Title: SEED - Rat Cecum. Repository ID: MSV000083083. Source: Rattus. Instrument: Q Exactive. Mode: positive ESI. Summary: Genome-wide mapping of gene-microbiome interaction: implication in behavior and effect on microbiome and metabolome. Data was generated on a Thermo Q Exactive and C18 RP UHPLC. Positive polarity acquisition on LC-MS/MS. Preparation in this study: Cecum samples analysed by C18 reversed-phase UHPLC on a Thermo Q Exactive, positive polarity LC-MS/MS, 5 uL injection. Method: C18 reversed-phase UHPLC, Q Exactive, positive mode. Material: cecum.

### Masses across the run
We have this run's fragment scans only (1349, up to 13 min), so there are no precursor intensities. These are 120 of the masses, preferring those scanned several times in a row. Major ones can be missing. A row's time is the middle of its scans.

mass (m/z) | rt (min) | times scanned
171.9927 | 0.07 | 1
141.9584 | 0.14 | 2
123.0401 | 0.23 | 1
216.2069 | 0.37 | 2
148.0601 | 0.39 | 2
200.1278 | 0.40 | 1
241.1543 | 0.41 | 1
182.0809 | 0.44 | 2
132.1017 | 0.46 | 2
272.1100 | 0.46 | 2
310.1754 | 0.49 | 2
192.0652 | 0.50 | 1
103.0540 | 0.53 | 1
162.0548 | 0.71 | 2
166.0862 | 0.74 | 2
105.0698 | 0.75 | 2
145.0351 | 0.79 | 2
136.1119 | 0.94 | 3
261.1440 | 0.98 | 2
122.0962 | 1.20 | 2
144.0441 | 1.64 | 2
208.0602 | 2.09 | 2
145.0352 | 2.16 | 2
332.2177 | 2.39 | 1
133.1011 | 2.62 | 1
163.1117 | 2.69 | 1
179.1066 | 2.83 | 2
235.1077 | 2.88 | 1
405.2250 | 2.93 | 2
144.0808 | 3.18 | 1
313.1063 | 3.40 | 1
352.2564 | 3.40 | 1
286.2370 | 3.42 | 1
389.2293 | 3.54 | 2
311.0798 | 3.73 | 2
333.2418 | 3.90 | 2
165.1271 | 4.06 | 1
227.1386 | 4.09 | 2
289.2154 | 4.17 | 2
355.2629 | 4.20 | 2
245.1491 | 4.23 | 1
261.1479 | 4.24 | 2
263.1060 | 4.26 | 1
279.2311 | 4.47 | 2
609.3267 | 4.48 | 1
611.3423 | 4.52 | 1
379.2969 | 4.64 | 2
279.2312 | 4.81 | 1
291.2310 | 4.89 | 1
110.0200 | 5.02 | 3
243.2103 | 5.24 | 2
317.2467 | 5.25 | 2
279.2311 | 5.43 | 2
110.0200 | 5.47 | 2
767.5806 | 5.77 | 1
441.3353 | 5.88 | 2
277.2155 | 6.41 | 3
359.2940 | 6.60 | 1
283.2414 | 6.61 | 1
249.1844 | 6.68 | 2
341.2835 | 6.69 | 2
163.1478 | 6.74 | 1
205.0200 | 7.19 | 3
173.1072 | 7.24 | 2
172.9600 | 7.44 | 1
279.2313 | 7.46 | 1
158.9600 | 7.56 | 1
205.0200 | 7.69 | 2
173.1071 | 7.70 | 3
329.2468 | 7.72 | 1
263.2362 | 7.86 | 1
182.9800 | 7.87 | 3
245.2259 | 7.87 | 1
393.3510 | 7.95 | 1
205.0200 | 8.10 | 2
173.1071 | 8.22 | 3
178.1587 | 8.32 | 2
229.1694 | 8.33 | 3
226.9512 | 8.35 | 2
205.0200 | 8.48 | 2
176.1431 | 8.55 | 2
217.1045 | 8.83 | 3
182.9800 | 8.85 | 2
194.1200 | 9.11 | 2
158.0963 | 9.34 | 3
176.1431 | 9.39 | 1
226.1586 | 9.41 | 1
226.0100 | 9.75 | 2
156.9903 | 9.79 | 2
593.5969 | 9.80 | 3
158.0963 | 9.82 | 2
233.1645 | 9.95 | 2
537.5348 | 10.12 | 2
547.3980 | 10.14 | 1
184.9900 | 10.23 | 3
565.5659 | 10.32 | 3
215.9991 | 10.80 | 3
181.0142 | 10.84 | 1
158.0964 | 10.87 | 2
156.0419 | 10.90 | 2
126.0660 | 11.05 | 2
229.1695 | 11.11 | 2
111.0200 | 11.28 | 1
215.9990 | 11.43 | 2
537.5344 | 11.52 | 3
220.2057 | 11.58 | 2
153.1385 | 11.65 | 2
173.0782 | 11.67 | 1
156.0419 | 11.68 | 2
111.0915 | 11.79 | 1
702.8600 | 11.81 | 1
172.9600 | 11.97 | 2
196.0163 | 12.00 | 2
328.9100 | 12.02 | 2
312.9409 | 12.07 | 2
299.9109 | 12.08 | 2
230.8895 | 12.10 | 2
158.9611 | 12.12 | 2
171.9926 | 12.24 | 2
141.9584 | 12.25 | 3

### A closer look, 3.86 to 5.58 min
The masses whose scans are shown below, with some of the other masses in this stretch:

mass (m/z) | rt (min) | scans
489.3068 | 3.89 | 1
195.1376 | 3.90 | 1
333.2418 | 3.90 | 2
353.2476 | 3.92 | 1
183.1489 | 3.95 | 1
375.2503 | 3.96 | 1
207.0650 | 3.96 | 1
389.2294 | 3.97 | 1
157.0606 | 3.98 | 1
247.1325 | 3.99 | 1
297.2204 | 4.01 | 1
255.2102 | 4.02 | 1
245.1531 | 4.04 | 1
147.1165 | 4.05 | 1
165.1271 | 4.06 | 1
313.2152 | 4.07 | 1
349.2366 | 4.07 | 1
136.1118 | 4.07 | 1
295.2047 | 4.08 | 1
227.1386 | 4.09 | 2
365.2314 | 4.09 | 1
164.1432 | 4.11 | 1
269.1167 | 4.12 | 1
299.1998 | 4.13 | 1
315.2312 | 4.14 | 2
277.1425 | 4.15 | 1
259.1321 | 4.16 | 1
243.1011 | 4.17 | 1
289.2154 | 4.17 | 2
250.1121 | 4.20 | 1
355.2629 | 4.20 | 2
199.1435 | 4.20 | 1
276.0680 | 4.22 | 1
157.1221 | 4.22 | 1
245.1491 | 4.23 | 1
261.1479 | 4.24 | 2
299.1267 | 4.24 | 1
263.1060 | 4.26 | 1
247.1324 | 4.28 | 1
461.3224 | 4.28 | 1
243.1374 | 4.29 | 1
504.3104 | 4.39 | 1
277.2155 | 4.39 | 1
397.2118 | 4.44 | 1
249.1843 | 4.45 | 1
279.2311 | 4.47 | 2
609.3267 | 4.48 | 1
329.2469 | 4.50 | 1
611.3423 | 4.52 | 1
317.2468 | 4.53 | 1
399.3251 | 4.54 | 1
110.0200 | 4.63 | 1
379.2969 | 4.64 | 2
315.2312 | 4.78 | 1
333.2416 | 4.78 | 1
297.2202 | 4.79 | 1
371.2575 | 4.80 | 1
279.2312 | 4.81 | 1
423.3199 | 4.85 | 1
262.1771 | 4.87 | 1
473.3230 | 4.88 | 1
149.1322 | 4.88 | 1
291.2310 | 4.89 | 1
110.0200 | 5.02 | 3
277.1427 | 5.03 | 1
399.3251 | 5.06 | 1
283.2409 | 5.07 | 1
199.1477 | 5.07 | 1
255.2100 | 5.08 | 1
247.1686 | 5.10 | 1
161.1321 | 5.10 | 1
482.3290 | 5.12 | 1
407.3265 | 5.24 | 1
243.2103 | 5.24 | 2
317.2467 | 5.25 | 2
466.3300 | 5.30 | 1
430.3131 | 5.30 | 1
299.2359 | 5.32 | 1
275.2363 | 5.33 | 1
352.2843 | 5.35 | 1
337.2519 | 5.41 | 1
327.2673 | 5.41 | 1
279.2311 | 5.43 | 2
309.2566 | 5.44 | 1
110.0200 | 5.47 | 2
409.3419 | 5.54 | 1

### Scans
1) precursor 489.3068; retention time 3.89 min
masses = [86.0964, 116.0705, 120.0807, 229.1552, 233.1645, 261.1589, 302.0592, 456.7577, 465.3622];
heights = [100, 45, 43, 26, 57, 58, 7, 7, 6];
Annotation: Likely formula C26H40N4O5 ([M+H]+, ion C26H41N4O5+). Confidence 0.98. Likely class: Polypeptides.
Possible structures for C26H40N4O5 [M+H]+ (probability): CCC(C)C(N)C(=O)NC(Cc1ccccc1)C(=O)NC(C(=O)N1CCCC1C(=O)O)C(C)CC (in silico) 9%; CCC(C)C(N)C(=O)NC(Cc1ccccc1)C(=O)NC(CC(C)C)C(=O)N1CCCC1C(=O)O (in silico) 3%; CCC(C)C(NC(=O)C(Cc1ccccc1)NC(=O)C(N)CC(C)C)C(=O)N1CCCC1C(=O)O (in silico) 3%; not listed 85%
Peaks: 86.0964 = C5H12N+; 116.0705 = C5H10NO2+; 120.0807 = C8H10N+; 229.1552 = C11H21N2O3+; 233.1645 = C14H21N2O+; 261.1589 = C15H21N2O2+

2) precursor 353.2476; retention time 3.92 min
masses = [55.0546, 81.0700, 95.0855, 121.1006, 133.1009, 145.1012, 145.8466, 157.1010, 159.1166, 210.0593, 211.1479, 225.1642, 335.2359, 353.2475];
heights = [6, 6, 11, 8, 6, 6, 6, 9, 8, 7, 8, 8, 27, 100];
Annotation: The ion is C24H33O2+. Confidence 0.97. Likely class: Steroids and steroid derivatives.
Peaks: 55.0546 = C4H7+; 81.0700 = C6H9+; 95.0855 = C7H11+; 121.1006 = C9H13+; 133.1009 = C10H13+; 145.1012 = C11H13+; 157.1010 = C12H13+; 159.1166 = C12H15+; 211.1479 = C16H19+; 225.1642 = C17H21+; 335.2359 = C24H31O+ (H2O lost); 353.2475 = precursor

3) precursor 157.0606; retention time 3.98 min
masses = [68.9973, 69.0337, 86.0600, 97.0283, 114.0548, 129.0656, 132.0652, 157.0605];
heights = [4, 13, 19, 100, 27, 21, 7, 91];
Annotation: The ion is C6H9N2O3+. May be an in-source fragment. Confidence 1.00.
Peaks: 68.9973 = C3HO2+ (C3H8N2O lost); 69.0337 = C4H5O+ (C2H4N2O2 lost); 86.0600 = C4H8NO+ (C2HNO2 lost); 97.0283 = C5H5O2+ (CH4N2O lost); 114.0548 = C5H8NO2+ (HNCO lost); 129.0656 = C5H9N2O2+ (CO lost); 157.0605 = precursor

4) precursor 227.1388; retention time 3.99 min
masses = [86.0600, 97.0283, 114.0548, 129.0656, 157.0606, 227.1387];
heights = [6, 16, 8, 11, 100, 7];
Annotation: Likely formula C11H18N2O3 ([M+H]+, ion C11H19N2O3+). Confidence 1.00.
Peaks: 86.0600 = C4H8NO+; 97.0283 = C5H5O2+; 114.0548 = C5H8NO2+; 129.0656 = C5H9N2O2+ (C6H10O lost); 157.0606 = C6H9N2O3+ (C5H10 lost); 227.1387 = precursor

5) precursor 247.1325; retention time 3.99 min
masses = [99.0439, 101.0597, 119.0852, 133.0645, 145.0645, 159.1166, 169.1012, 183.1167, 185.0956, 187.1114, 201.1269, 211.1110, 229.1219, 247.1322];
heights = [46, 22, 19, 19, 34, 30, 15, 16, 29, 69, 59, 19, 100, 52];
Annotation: The ion is C15H19O3+. Confidence 1.00.
Peaks: 99.0439 = C5H7O2+; 101.0597 = C5H9O2+; 119.0852 = C9H11+; 133.0645 = C9H9O+; 145.0645 = C10H9O+; 159.1166 = C12H15+ (C3H4O3 lost); 169.1012 = C13H13+ (C2H6O3 lost); 183.1167 = C14H15+ (CH2O2 + H2O lost); 185.0956 = C13H13O+ (C2H6O2 lost); 187.1114 = C13H15O+ (C2H4O2 lost); 201.1269 = C14H17O+ (CH2O2 lost); 211.1110 = C15H15O+ (2 H2O lost); 229.1219 = C15H17O2+ (H2O lost); 247.1322 = precursor

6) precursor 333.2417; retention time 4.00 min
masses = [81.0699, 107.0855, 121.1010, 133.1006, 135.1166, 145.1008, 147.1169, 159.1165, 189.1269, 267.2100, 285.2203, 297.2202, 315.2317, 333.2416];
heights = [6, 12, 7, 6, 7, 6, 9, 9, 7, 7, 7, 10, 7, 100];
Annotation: Level 3: C21H32O3 | [M+H]+ | Alfaxalone or isomer | CC(=O)C1CCC2C3CCC4CC(O)CCC4(C)C3C(=O)CC12C.
Peaks: 81.0699 = C6H9+; 107.0855 = C8H11+; 121.1010 = C9H13+; 133.1006 = C10H13+; 135.1166 = C10H15+; 145.1008 = C11H13+; 147.1169 = C11H15+; 159.1165 = C12H15+; 297.2202 = C21H29O+ (2 H2O lost); 315.2317 = C21H31O2+ (H2O lost); 333.2416 = precursor

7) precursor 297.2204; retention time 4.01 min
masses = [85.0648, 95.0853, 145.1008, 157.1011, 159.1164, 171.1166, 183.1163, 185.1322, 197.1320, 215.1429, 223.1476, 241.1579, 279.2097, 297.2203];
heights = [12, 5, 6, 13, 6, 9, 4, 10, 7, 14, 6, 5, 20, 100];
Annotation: The ion is C21H29O+. May be an in-source fragment. Confidence 0.96.
Peaks: 85.0648 = C5H9O+; 95.0853 = C7H11+; 145.1008 = C11H13+; 157.1011 = C12H13+; 159.1164 = C12H15+; 171.1166 = C13H15+; 183.1163 = C14H15+; 185.1322 = C14H17+; 197.1320 = C15H17+; 215.1429 = C15H19O+ (C6H10 lost); 223.1476 = C17H19+ (C4H10O lost); 241.1579 = C17H21O+ (C4H8 lost); 279.2097 = C21H27+ (H2O lost); 297.2203 = precursor

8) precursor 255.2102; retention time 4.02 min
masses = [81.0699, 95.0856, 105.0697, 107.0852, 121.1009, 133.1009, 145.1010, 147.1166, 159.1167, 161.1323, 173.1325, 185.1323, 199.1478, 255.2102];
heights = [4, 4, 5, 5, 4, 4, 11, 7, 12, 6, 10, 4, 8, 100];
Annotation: The ion is C19H27+. Confidence 1.00.
Peaks: 81.0699 = C6H9+; 95.0856 = C7H11+; 105.0697 = C8H9+; 107.0852 = C8H11+; 121.1009 = C9H13+; 133.1009 = C10H13+; 145.1010 = C11H13+; 147.1166 = C11H15+; 159.1167 = C12H15+ (C7H12 lost); 161.1323 = C12H17+ (C7H10 lost); 173.1325 = C13H17+ (C6H10 lost); 185.1323 = C14H17+ (C5H10 lost); 199.1478 = C15H19+ (C4H8 lost); 255.2102 = precursor

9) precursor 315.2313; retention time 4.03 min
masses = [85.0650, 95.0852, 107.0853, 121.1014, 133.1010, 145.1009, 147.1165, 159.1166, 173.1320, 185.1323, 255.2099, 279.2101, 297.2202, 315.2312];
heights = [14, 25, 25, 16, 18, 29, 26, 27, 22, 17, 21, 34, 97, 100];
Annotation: The ion is C21H31O2+. Confidence 1.00.
Peaks: 85.0650 = C5H9O+; 95.0852 = C7H11+; 107.0853 = C8H11+; 121.1014 = C9H13+; 133.1010 = C10H13+; 145.1009 = C11H13+; 147.1165 = C11H15+; 159.1166 = C12H15+; 173.1320 = C13H17+; 185.1323 = C14H17+; 255.2099 = C19H27+ (C2H4O2 lost); 279.2101 = C21H27+ (2 H2O lost); 297.2202 = C21H29O+ (H2O lost); 315.2312 = precursor

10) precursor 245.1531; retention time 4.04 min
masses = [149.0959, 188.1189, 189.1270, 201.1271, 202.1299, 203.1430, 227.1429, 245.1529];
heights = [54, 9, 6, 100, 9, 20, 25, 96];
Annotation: The ion is C16H21O2+. Confidence 1.00.
Peaks: 149.0959 = C10H13O+ (C6H8O lost); 189.1270 = C13H17O+ (C3H4O lost); 201.1271 = C14H17O+ (C2H4O lost); 203.1430 = C14H19O+ (C2H2O lost); 227.1429 = C16H19O+ (H2O lost); 245.1529 = precursor

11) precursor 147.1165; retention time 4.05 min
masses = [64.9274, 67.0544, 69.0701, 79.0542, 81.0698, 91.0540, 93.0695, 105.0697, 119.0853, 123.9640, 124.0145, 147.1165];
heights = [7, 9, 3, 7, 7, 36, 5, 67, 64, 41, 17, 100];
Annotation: The ion is C11H15+. Confidence 1.00.
Peaks: 67.0544 = C5H7+ (C6H8 lost); 69.0701 = C5H9+ (C6H6 lost); 79.0542 = C6H7+ (C5H8 lost); 81.0698 = C6H9+ (C5H6 lost); 91.0540 = C7H7+ (C4H8 lost); 93.0695 = C7H9+ (C4H6 lost); 105.0697 = C8H9+ (C3H6 lost); 119.0853 = C9H11+ (C2H4 lost); 147.1165 = precursor

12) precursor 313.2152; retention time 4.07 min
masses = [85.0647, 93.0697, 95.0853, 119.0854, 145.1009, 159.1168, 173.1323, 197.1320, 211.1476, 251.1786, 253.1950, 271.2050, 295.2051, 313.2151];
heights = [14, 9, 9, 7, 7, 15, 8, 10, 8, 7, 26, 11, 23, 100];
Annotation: The ion is C21H29O2+. Confidence 1.00.
Peaks: 85.0647 = C5H9O+; 93.0697 = C7H9+; 95.0853 = C7H11+; 119.0854 = C9H11+; 145.1009 = C11H13+; 159.1168 = C12H15+; 173.1323 = C13H17+; 197.1320 = C15H17+; 211.1476 = C16H19+; 251.1786 = C19H23+ (C2H6O2 lost); 253.1950 = C19H25+ (C2H4O2 lost); 271.2050 = C19H27O+ (C2H2O lost); 295.2051 = C21H27O+ (H2O lost); 313.2151 = precursor

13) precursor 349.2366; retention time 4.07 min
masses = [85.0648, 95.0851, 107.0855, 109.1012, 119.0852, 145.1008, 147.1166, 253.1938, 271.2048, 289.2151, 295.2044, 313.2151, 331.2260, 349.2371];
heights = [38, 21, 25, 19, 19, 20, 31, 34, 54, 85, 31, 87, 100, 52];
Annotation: Likely formula C21H32O4 ([M+H]+, ion C21H33O4+). Confidence 0.94.
Possible structures for C21H32O4 [M+H]+ (probability): CC(=O)C1(O)CCC2C3CCC4CC(O)CCC4(C)C3C(=O)CC21C 35%; CC(=O)C1CCC2C3CCC4CC(O)C(O)CC4(C)C3C(=O)CC12C 9%; Alfadolone, CC12CC(=O)C3C(CCC4CC(O)CCC43C)C1CCC2C(=O)CO 8%; CC(=O)C1CCC2C3CCC4CC(=O)C(O)(O)CC4(C)C3CCC12C 4%; CC(=O)C1CCC2C3CCC4CC5(O)CCC4(C)C3(O5)C(O)CC12C 3%; not listed 41%
Peaks: 85.0648 = C5H9O+; 95.0851 = C7H11+; 107.0855 = C8H11+; 109.1012 = C8H13+; 119.0852 = C9H11+; 145.1008 = C11H13+; 147.1166 = C11H15+; 253.1938 = C19H25+; 271.2048 = C19H27O+ (C2H6O3 lost); 289.2151 = C19H29O2+ (C2H4O2 lost); 295.2044 = C21H27O+ (3 H2O lost); 313.2151 = C21H29O2+ (2 H2O lost); 331.2260 = C21H31O3+ (H2O lost); 349.2371 = precursor

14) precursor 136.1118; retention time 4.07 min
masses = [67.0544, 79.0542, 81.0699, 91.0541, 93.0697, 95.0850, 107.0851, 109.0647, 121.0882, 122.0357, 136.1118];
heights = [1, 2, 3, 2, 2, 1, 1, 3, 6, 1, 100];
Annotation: The ion is C9H14N+. Confidence 1.00.
Peaks: 67.0544 = C5H7+ (C4H7N lost); 79.0542 = C6H7+ (C3H7N lost); 81.0699 = C6H9+ (C3H5N lost); 91.0541 = C7H7+ (C2H7N lost); 93.0697 = C7H9+ (C2H5N lost); 95.0850 = C7H11+ (C2H3N lost); 107.0851 = C8H11+ (CH3N lost); 121.0882 = C8H11N+•; 136.1118 = precursor

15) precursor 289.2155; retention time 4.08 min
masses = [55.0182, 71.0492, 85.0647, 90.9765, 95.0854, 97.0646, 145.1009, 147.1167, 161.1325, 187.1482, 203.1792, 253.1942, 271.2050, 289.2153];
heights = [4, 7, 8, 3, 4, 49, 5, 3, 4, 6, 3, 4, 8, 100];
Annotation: The ion is C19H29O2+. Confidence 1.00.
Peaks: 55.0182 = C3H3O+; 71.0492 = C4H7O+; 85.0647 = C5H9O+; 95.0854 = C7H11+; 97.0646 = C6H9O+; 145.1009 = C11H13+; 147.1167 = C11H15+; 161.1325 = C12H17+; 187.1482 = C14H19+; 203.1792 = C15H23+ (C4H6O2 lost); 253.1942 = C19H25+ (2 H2O lost); 271.2050 = C19H27O+ (H2O lost); 289.2153 = precursor

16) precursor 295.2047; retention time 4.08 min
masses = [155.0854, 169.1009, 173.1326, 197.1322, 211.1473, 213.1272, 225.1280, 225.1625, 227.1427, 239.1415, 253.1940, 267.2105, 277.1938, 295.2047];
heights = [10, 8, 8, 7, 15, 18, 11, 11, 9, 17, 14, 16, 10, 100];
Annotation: The ion is C21H27O+. Confidence 0.92.
Peaks: 155.0854 = C12H11+; 169.1009 = C13H13+; 173.1326 = C13H17+; 197.1322 = C15H17+ (C6H10O lost); 211.1473 = C16H19+ (C5H8O lost); 213.1272 = C15H17O+ (C6H10 lost); 225.1280 = C16H17O+ (C5H10 lost); 225.1625 = C17H21+ (C4H6O lost); 227.1427 = C16H19O+ (C5H8 lost); 253.1940 = C19H25+ (C2H2O lost); 267.2105 = C20H27+ (CO lost); 277.1938 = C21H25+ (H2O lost); 295.2047 = precursor

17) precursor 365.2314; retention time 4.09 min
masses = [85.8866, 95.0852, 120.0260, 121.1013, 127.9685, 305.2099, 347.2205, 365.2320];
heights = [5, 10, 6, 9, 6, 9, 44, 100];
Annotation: The ion is C21H33O5+. Confidence 0.92.
Possible structures for C21H32O5 [M+H]+ (probability): CC12CCC(O)CC1C(=O)OCC1C2CCC2(C)C1CCC21OCCO1 17%; COCCC1OC(=O)CC2C=CC3CC(O)CCC3OC2C(C)=CC1C 3%; CC(C)=CCC1C(=O)C(C(=O)CC(C)C)=C(O)C1(O)C(=O)CCC(C)C 3%; not listed 77%
Peaks: 95.0852 = C7H11+; 121.1013 = C9H13+; 305.2099 = C19H29O3+ (C2H4O2 lost); 347.2205 = C21H31O4+ (H2O lost); 365.2320 = precursor

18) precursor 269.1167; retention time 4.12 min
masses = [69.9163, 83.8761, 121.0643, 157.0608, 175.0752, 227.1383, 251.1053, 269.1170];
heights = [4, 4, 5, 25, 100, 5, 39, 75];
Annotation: The ion is C17H17O3+. Confidence 1.00.
Peaks: 121.0643 = C8H9O+; 175.0752 = C11H11O2+ (C6H6O lost); 251.1053 = C17H15O2+ (H2O lost); 269.1170 = precursor

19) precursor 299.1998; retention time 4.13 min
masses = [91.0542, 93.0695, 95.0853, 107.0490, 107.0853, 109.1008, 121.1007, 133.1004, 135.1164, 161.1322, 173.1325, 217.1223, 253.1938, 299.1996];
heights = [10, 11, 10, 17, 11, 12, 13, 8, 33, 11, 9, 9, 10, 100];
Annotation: The ion is C20H27O2+. Confidence 0.97.
Peaks: 91.0542 = C7H7+; 93.0695 = C7H9+; 95.0853 = C7H11+; 107.0490 = C7H7O+; 107.0853 = C8H11+; 109.1008 = C8H13+; 121.1007 = C9H13+; 133.1004 = C10H13+; 135.1164 = C10H15+; 161.1322 = C12H17+; 173.1325 = C13H17+; 217.1223 = C14H17O2+ (C6H10 lost); 253.1938 = C19H25+ (CH2O2 lost); 299.1996 = precursor

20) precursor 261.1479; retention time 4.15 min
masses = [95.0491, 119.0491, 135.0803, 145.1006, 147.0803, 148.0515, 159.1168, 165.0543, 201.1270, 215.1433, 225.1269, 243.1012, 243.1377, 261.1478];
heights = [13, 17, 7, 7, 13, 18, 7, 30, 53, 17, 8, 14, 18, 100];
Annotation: The ion is C16H21O3+. Confidence 0.99.
Peaks: 95.0491 = C6H7O+; 119.0491 = C8H7O+; 135.0803 = C9H11O+; 145.1006 = C11H13+; 147.0803 = C10H11O+; 148.0515 = C9H8O2+•; 159.1168 = C12H15+; 165.0543 = C9H9O3+ (C7H12 lost); 201.1270 = C14H17O+ (C2H4O2 lost); 215.1433 = C15H19O+ (CH2O2 lost); 225.1269 = C16H17O+ (2 H2O lost); 243.1377 = C16H19O2+ (H2O lost); 261.1478 = precursor

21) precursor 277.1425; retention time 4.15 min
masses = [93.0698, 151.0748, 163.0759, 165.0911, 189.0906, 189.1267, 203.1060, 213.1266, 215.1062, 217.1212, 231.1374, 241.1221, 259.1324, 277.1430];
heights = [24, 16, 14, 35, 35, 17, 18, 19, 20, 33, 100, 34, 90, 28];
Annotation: Likely formula C16H20O4 ([M+H]+, ion C16H21O4+). Confidence 0.84.
Possible structures (probability): CC1=C(C)C(=O)C(CCC2(C)CCC(=O)O2)=C(C)C1=O as [M+H]+ 21%; CC(=CCC1=C(C)C(=O)C(C)=C(C)C1=O)CCC(=O)O as [M+H]+ 16%; Tocopheronic acid, CC1=C(C)C(=O)C(CCC(C)(O)CCC(=O)O)=C(C)C1=O as [M+H-H2O]+ 7%; not listed 56%
Peaks: 93.0698 = C7H9+; 151.0748 = C9H11O2+; 163.0759 = C10H11O2+; 165.0911 = C10H13O2+; 189.0906 = C12H13O2+ (C4H8O2 lost); 189.1267 = C13H17O+ (C3H4O3 lost); 203.1060 = C13H15O2+ (C3H6O2 lost); 213.1266 = C15H17O+ (CH2O2 + H2O lost); 215.1062 = C14H15O2+ (C2H6O2 lost); 217.1212 = C14H17O2+ (C2H4O2 lost); 231.1374 = C15H19O2+ (CH2O2 lost); 241.1221 = C16H17O2+ (2 H2O lost); 259.1324 = C16H19O3+ (H2O lost); 277.1430 = precursor

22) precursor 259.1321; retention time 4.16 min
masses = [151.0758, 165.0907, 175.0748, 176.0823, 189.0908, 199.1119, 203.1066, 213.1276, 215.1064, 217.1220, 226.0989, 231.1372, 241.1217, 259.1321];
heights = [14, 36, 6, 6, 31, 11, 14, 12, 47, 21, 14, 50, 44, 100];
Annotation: Elutes with scan 21, and the two masses fit one molecule, C16H20O4, as [M+H]+ there and [M+H-H2O]+ here. So this ion is probably C16H19O3+.
Peaks: 151.0758 = C9H11O2+; 165.0907 = C10H13O2+ (C6H6O lost); 175.0748 = C11H11O2+ (C5H8O lost); 176.0823 = C11H12O2+•; 189.0908 = C12H13O2+ (C4H6O lost); 199.1119 = C14H15O+ (C2H4O2 lost); 203.1066 = C13H15O2+ (C3H4O lost); 213.1276 = C15H17O+ (CH2O2 lost); 215.1064 = C14H15O2+ (C2H4O lost); 217.1220 = C14H17O2+ (C2H2O lost); 226.0989 = C15H14O2+•; 231.1372 = C15H19O2+ (CO lost); 241.1217 = C16H17O2+ (H2O lost); 259.1321 = precursor

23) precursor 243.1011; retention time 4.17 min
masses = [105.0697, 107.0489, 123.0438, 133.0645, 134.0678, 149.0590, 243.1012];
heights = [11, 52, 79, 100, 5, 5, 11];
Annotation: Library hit: Equol; C15H14O3; [M+H]+; Oc1ccc(C2COc3cc(O)ccc3C2)cc1. Regioisomers cannot be ruled out by MS2.
Peaks: 105.0697 = C8H9+; 107.0489 = C7H7O+ hydroxybenzyl; 123.0438 = C7H7O2+; 133.0645 = C9H9O+; 149.0590 = C9H9O2+ (piece *C1COc2cc(O)ccc2C1); 243.1012 = precursor

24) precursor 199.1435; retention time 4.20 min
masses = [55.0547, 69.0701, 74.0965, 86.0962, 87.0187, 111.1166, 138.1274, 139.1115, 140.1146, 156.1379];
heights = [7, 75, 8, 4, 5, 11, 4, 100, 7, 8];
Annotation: Likely formula C10H18N2O2 ([M+H]+, ion C10H19N2O2+). Confidence 0.96.
Possible structures for C10H18N2O2 [M+H]+ (probability): N-carbamoyl-2-ethylideneheptanamide, CC=C(CCCCC)C(=O)NC(N)=O 9%; 2-amino-5-hexyl-5-methyl-1,3-oxazol-4-one, CCCCCCC1(C)OC(N)=NC1=O 9%; not listed 82%
Peaks: 55.0547 = C4H7+; 69.0701 = C5H9+; 74.0965 = C4H12N+; 86.0962 = C5H12N+; 87.0187 = C2H3N2O2+; 111.1166 = C8H15+ (C2H4N2O2 lost); 138.1274 = C9H16N+ (CH3NO2 lost); 139.1115 = C9H15O+ (CH4N2O lost); 156.1379 = C9H18NO+ (HNCO lost)

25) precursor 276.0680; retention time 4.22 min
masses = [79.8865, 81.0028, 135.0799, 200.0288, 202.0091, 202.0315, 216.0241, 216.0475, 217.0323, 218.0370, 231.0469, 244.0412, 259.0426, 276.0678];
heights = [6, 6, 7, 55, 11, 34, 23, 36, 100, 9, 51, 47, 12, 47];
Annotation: The ion is C14H14NO3S+. Confidence 0.97.
Peaks: 135.0799 = C9H11O+; 200.0288 = C12H8OS+•; 202.0315 = C11H8NOS+ (C3H6O2 lost); 216.0241 = C12H8O2S+•; 216.0475 = C12H10NOS+ (C2H4O2 lost); 217.0323 = C12H9O2S+ (C2H5NO lost); 231.0469 = C13H11O2S+ (CH3NO lost); 259.0426 = C14H11O3S+ (NH3 lost); 276.0678 = precursor

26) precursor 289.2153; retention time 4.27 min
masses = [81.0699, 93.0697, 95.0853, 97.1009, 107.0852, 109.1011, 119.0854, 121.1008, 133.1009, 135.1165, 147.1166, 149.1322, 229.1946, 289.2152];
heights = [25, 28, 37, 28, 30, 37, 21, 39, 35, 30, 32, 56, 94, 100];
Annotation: The ion is C19H29O2+. Confidence 1.00.
Peaks: 81.0699 = C6H9+; 93.0697 = C7H9+; 95.0853 = C7H11+; 97.1009 = C7H13+; 107.0852 = C8H11+; 109.1011 = C8H13+; 119.0854 = C9H11+; 121.1008 = C9H13+; 133.1009 = C10H13+; 135.1165 = C10H15+; 147.1166 = C11H15+; 149.1322 = C11H17+; 229.1946 = C17H25+ (C2H4O2 lost); 289.2152 = precursor

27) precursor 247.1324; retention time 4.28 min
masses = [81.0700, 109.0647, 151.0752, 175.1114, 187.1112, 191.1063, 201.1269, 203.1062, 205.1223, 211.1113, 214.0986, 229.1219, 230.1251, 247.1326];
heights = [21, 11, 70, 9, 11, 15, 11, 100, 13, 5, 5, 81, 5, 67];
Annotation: The ion is C15H19O3+. Confidence 1.00.
Peaks: 81.0700 = C6H9+; 109.0647 = C7H9O+; 151.0752 = C9H11O2+ (C6H8O lost); 175.1114 = C12H15O+ (C3H4O2 lost); 187.1112 = C13H15O+ (C2H4O2 lost); 191.1063 = C12H15O2+ (C3H4O lost); 201.1269 = C14H17O+ (CH2O2 lost); 203.1062 = C13H15O2+ (C2H4O lost); 205.1223 = C13H17O2+ (C2H2O lost); 211.1113 = C15H15O+ (2 H2O lost); 229.1219 = C15H17O2+ (H2O lost); 247.1326 = precursor

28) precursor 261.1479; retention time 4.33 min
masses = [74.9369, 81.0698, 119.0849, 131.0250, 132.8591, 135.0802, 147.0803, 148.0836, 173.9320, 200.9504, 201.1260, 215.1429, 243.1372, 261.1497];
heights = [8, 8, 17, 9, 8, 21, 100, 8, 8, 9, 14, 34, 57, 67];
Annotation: The ion is C16H21O3+. Confidence 1.00.
Peaks: 81.0698 = C6H9+; 119.0849 = C9H11+; 135.0802 = C9H11O+; 147.0803 = C10H11O+; 215.1429 = C15H19O+ (CH2O2 lost); 243.1372 = C16H19O2+ (H2O lost); 261.1497 = precursor

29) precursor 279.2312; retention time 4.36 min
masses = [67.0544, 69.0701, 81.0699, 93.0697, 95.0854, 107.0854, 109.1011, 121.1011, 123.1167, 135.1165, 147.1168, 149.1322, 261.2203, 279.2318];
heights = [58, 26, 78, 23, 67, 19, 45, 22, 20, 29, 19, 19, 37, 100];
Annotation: The ion is C18H31O2+. Confidence 1.00.
Peaks: 67.0544 = C5H7+; 69.0701 = C5H9+; 81.0699 = C6H9+; 93.0697 = C7H9+; 95.0854 = C7H11+; 107.0854 = C8H11+; 109.1011 = C8H13+; 121.1011 = C9H13+; 123.1167 = C9H15+; 135.1165 = C10H15+; 147.1168 = C11H15+; 149.1322 = C11H17+; 261.2203 = C18H29O+ (H2O lost); 279.2318 = precursor

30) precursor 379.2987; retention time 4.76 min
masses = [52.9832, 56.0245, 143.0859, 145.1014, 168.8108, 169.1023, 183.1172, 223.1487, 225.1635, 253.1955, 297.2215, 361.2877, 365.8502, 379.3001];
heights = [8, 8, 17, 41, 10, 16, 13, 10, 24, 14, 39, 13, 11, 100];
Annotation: Best ion formula, uncertain: C27H39O+. Confidence 0.63.
Peaks: 143.0859 = C11H11+; 145.1014 = C11H13+; 183.1172 = C14H15+; 223.1487 = C17H19+; 225.1635 = C17H21+; 253.1955 = C19H25+; 297.2215 = C21H29O+ (C6H10 lost); 361.2877 = C27H37+ (H2O lost); 379.3001 = precursor

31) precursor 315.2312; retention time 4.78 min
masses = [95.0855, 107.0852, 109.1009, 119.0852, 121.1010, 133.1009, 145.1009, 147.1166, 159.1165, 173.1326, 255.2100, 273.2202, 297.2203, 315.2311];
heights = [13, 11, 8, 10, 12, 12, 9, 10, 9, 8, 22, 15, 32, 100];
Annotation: The ion is C21H31O2+. Confidence 1.00.
Peaks: 95.0855 = C7H11+; 107.0852 = C8H11+; 109.1009 = C8H13+; 119.0852 = C9H11+; 121.1010 = C9H13+; 133.1009 = C10H13+; 145.1009 = C11H13+; 147.1166 = C11H15+; 159.1165 = C12H15+; 173.1326 = C13H17+; 255.2100 = C19H27+ (C2H4O2 lost); 273.2202 = C19H29O+ (C2H2O lost); 297.2203 = C21H29O+ (H2O lost); 315.2311 = precursor

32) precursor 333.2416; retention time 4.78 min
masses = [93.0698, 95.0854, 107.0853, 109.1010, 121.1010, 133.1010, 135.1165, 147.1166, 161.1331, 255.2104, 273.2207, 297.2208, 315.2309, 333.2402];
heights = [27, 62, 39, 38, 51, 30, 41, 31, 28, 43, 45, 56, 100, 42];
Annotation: Likely formula C21H32O3 ([M+H]+, ion C21H33O3+). Confidence 0.86.
Possible structures for C21H32O3 [M+H]+ (probability): Alfaxalone, CC(=O)C1CCC2C3CCC4CC(O)CCC4(C)C3C(=O)CC12C 24%; CC(=O)C1CCC2C3CCC4CCC(O)CC4(C)C3C(=O)CC12C 6%; CC(=O)C1CCC2C3CCC4CCCC(O)C4(C)C3C(=O)CC12C 5%; CC(=O)C1CCC2C3CCC4CC(O)C(=O)CC4(C)C3CCC12C 5%; CC(=O)C1CCC2(C)C(CCC3C4CCC(=O)OC4(C)CCC32)C1 (in silico) 3%; not listed 57%
Peaks: 93.0698 = C7H9+; 95.0854 = C7H11+; 107.0853 = C8H11+; 109.1010 = C8H13+; 121.1010 = C9H13+; 133.1010 = C10H13+; 135.1165 = C10H15+; 147.1166 = C11H15+; 161.1331 = C12H17+; 255.2104 = C19H27+ (C2H6O3 lost); 273.2207 = C19H29O+ (C2H4O2 lost); 297.2208 = C21H29O+ (2 H2O lost); 315.2309 = C21H31O2+ (H2O lost); 333.2402 = precursor

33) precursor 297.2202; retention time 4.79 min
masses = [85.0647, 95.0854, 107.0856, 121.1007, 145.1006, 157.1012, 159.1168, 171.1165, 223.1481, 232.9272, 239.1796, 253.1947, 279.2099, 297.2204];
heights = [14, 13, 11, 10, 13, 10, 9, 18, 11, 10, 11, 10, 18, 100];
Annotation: Elutes with scan 32, and together they fit one molecule, C21H32O3, as [M+H]+ there and [M+H-2H2O]+ here. The ion is then C21H29O+.
Peaks: 85.0647 = C5H9O+; 95.0854 = C7H11+; 107.0856 = C8H11+; 121.1007 = C9H13+; 145.1006 = C11H13+; 157.1012 = C12H13+; 159.1168 = C12H15+; 171.1165 = C13H15+; 223.1481 = C17H19+ (C4H10O lost); 239.1796 = C18H23+ (C3H6O lost); 253.1947 = C19H25+ (C2H4O lost); 279.2099 = C21H27+ (H2O lost); 297.2204 = precursor

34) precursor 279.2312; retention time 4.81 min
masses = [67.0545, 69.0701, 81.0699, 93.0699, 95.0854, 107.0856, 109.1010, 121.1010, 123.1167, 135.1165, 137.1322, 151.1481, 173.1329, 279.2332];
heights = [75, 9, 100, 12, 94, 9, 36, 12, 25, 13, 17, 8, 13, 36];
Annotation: The ion is C18H31O2+. Confidence 1.00. Likely class: Fatty Acyls.
Peaks: 67.0545 = C5H7+; 69.0701 = C5H9+; 81.0699 = C6H9+; 93.0699 = C7H9+; 95.0854 = C7H11+; 107.0856 = C8H11+; 109.1010 = C8H13+; 121.1010 = C9H13+; 123.1167 = C9H15+; 135.1165 = C10H15+; 137.1322 = C10H17+; 151.1481 = C11H19+; 279.2332 = precursor

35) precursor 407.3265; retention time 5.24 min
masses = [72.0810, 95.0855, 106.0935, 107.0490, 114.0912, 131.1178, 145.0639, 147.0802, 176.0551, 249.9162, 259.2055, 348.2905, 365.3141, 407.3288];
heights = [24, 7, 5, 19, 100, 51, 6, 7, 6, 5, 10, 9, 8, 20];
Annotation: The ion is C24H43N2O3+. Confidence 0.94.
Peaks: 72.0810 = C4H10N+; 95.0855 = C7H11+; 107.0490 = C7H7O+; 114.0912 = C6H12NO+; 131.1178 = C6H15N2O+; 145.0639 = C10H9O+; 147.0802 = C10H11O+; 259.2055 = C18H27O+; 348.2905 = C22H38NO2+ (C2H5NO lost); 407.3288 = precursor

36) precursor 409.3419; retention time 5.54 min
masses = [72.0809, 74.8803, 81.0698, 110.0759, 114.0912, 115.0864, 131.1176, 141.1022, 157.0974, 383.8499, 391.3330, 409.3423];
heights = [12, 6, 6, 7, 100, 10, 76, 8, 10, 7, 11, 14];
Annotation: The ion is C24H45N2O3+. Confidence 0.98.
Peaks: 72.0809 = C4H10N+; 81.0698 = C6H9+; 114.0912 = C6H12NO+; 115.0864 = C5H11N2O+; 131.1176 = C6H15N2O+; 141.1022 = C7H13N2O+; 157.0974 = C7H13N2O2+; 391.3330 = C24H43N2O2+ (H2O lost); 409.3423 = precursor

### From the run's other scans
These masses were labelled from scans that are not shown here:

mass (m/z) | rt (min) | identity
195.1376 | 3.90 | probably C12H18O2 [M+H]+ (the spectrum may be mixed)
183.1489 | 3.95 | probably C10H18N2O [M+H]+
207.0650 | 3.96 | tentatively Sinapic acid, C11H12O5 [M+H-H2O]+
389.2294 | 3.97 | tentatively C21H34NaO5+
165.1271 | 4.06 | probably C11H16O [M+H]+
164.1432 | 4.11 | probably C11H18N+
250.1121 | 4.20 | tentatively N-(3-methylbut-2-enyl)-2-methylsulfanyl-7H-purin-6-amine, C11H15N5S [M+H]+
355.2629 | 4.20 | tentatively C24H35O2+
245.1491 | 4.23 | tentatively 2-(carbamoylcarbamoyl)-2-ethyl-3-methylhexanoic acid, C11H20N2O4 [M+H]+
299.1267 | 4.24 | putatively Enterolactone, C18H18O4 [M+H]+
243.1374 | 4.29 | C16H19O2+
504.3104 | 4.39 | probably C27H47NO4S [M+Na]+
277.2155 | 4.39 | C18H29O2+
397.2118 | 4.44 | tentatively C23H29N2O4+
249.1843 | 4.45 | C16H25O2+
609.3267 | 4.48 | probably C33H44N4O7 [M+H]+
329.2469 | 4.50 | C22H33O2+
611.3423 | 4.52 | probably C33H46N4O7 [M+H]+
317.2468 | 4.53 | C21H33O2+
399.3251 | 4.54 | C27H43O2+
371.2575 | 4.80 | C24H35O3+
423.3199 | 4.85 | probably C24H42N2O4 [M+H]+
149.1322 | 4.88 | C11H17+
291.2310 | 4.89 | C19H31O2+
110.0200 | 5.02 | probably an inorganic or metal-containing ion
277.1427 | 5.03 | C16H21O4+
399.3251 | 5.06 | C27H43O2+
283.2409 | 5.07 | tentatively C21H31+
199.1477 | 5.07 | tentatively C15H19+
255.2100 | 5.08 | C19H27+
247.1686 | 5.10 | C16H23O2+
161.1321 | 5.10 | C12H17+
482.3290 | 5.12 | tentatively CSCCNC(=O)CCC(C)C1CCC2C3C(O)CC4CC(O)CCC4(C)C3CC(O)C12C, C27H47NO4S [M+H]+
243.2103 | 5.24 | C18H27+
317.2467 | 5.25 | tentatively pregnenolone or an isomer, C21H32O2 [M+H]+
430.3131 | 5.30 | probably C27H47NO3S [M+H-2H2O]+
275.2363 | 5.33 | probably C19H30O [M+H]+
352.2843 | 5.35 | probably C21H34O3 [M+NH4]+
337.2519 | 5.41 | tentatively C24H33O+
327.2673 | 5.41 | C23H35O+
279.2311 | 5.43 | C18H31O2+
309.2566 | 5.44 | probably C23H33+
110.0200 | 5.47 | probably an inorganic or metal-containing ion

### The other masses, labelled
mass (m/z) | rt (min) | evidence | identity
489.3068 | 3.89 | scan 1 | probably C26H40N4O5 [M+H]+
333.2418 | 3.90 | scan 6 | tentatively Alfaxalone or an isomer, C21H32O3 [M+H]+
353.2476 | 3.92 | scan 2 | C24H33O2+
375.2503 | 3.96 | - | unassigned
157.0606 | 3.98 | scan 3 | C6H9N2O3+
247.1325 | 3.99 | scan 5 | C15H19O3+
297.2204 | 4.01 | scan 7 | C21H29O+
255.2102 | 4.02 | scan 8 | C19H27+
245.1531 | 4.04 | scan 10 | C16H21O2+
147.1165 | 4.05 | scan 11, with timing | probably [M+H-H2O]+ of the molecule that gives 165.1271 (C11H16O)
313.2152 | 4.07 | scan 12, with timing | probably [M+H-2H2O]+ of the molecule that gives 349.2366 (C21H32O4)
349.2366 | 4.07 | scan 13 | probably C21H32O4 [M+H]+
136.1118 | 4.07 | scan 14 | C9H14N+
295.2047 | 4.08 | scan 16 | C21H27O+
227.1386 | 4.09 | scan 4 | probably C11H18N2O3 [M+H]+
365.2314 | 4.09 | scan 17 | C21H33O5+
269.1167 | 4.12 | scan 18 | C17H17O3+
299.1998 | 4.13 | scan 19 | C20H27O2+
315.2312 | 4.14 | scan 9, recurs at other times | C21H31O2+ (perhaps background, or a peak's tail)
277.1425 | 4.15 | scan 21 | probably C16H20O4 [M+H]+
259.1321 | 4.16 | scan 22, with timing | probably [M+H-H2O]+ of the molecule that gives 277.1425 (C16H20O4)
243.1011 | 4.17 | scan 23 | putatively Equol, C15H14O3 [M+H]+
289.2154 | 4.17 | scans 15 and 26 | C19H29O2+
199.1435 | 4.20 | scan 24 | probably C10H18N2O2 [M+H]+
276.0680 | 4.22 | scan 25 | C14H14NO3S+
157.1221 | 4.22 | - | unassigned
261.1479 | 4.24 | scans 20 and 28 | C16H21O3+
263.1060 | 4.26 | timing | probably [M+H-2H2O]+ of the molecule that gives 299.1267 (putatively Enterolactone)
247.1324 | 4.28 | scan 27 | C15H19O3+
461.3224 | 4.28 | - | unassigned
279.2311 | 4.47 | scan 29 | C18H31O2+
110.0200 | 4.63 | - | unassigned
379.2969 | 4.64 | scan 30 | tentatively C27H39O+
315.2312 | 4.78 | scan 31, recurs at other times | C21H31O2+ (perhaps background, or a peak's tail)
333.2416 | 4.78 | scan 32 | probably C21H32O3 [M+H]+
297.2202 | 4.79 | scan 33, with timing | probably [M+H-2H2O]+ of the molecule that gives 333.2416 (C21H32O3)
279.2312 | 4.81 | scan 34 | C18H31O2+
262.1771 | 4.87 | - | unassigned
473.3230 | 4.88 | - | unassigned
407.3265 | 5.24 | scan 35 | C24H43N2O3+
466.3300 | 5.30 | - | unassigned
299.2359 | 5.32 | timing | probably [M+H-H2O]+ of the molecule that gives 317.2467 (tentatively pregnenolone or an isomer)
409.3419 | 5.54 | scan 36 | C24H45N2O3+

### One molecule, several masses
- At 4.06 min, 2 masses probably come from one molecule, C11H16O: 165.1271 [M+H]+ and 147.1165 [M+H-H2O]+.
- At 4.07 min, 2 masses probably come from one molecule, C21H32O4: 349.2366 [M+H]+ and 313.2152 [M+H-2H2O]+.
- At 4.15 min, 2 masses probably come from one molecule, C16H20O4: 277.1425 [M+H]+ and 259.1321 [M+H-H2O]+.
- At 4.24 min, 2 masses probably come from one molecule, putatively Enterolactone (C18H18O4): 299.1267 [M+H]+ and 263.1060 [M+H-2H2O]+.
- At 4.78 min, 2 masses probably come from one molecule, C21H32O3: 333.2416 [M+H]+ and 297.2202 [M+H-2H2O]+.
- At 5.25 min, 2 masses probably come from one molecule, tentatively pregnenolone or an isomer (C21H32O2): 317.2467 [M+H]+ and 299.2359 [M+H-H2O]+.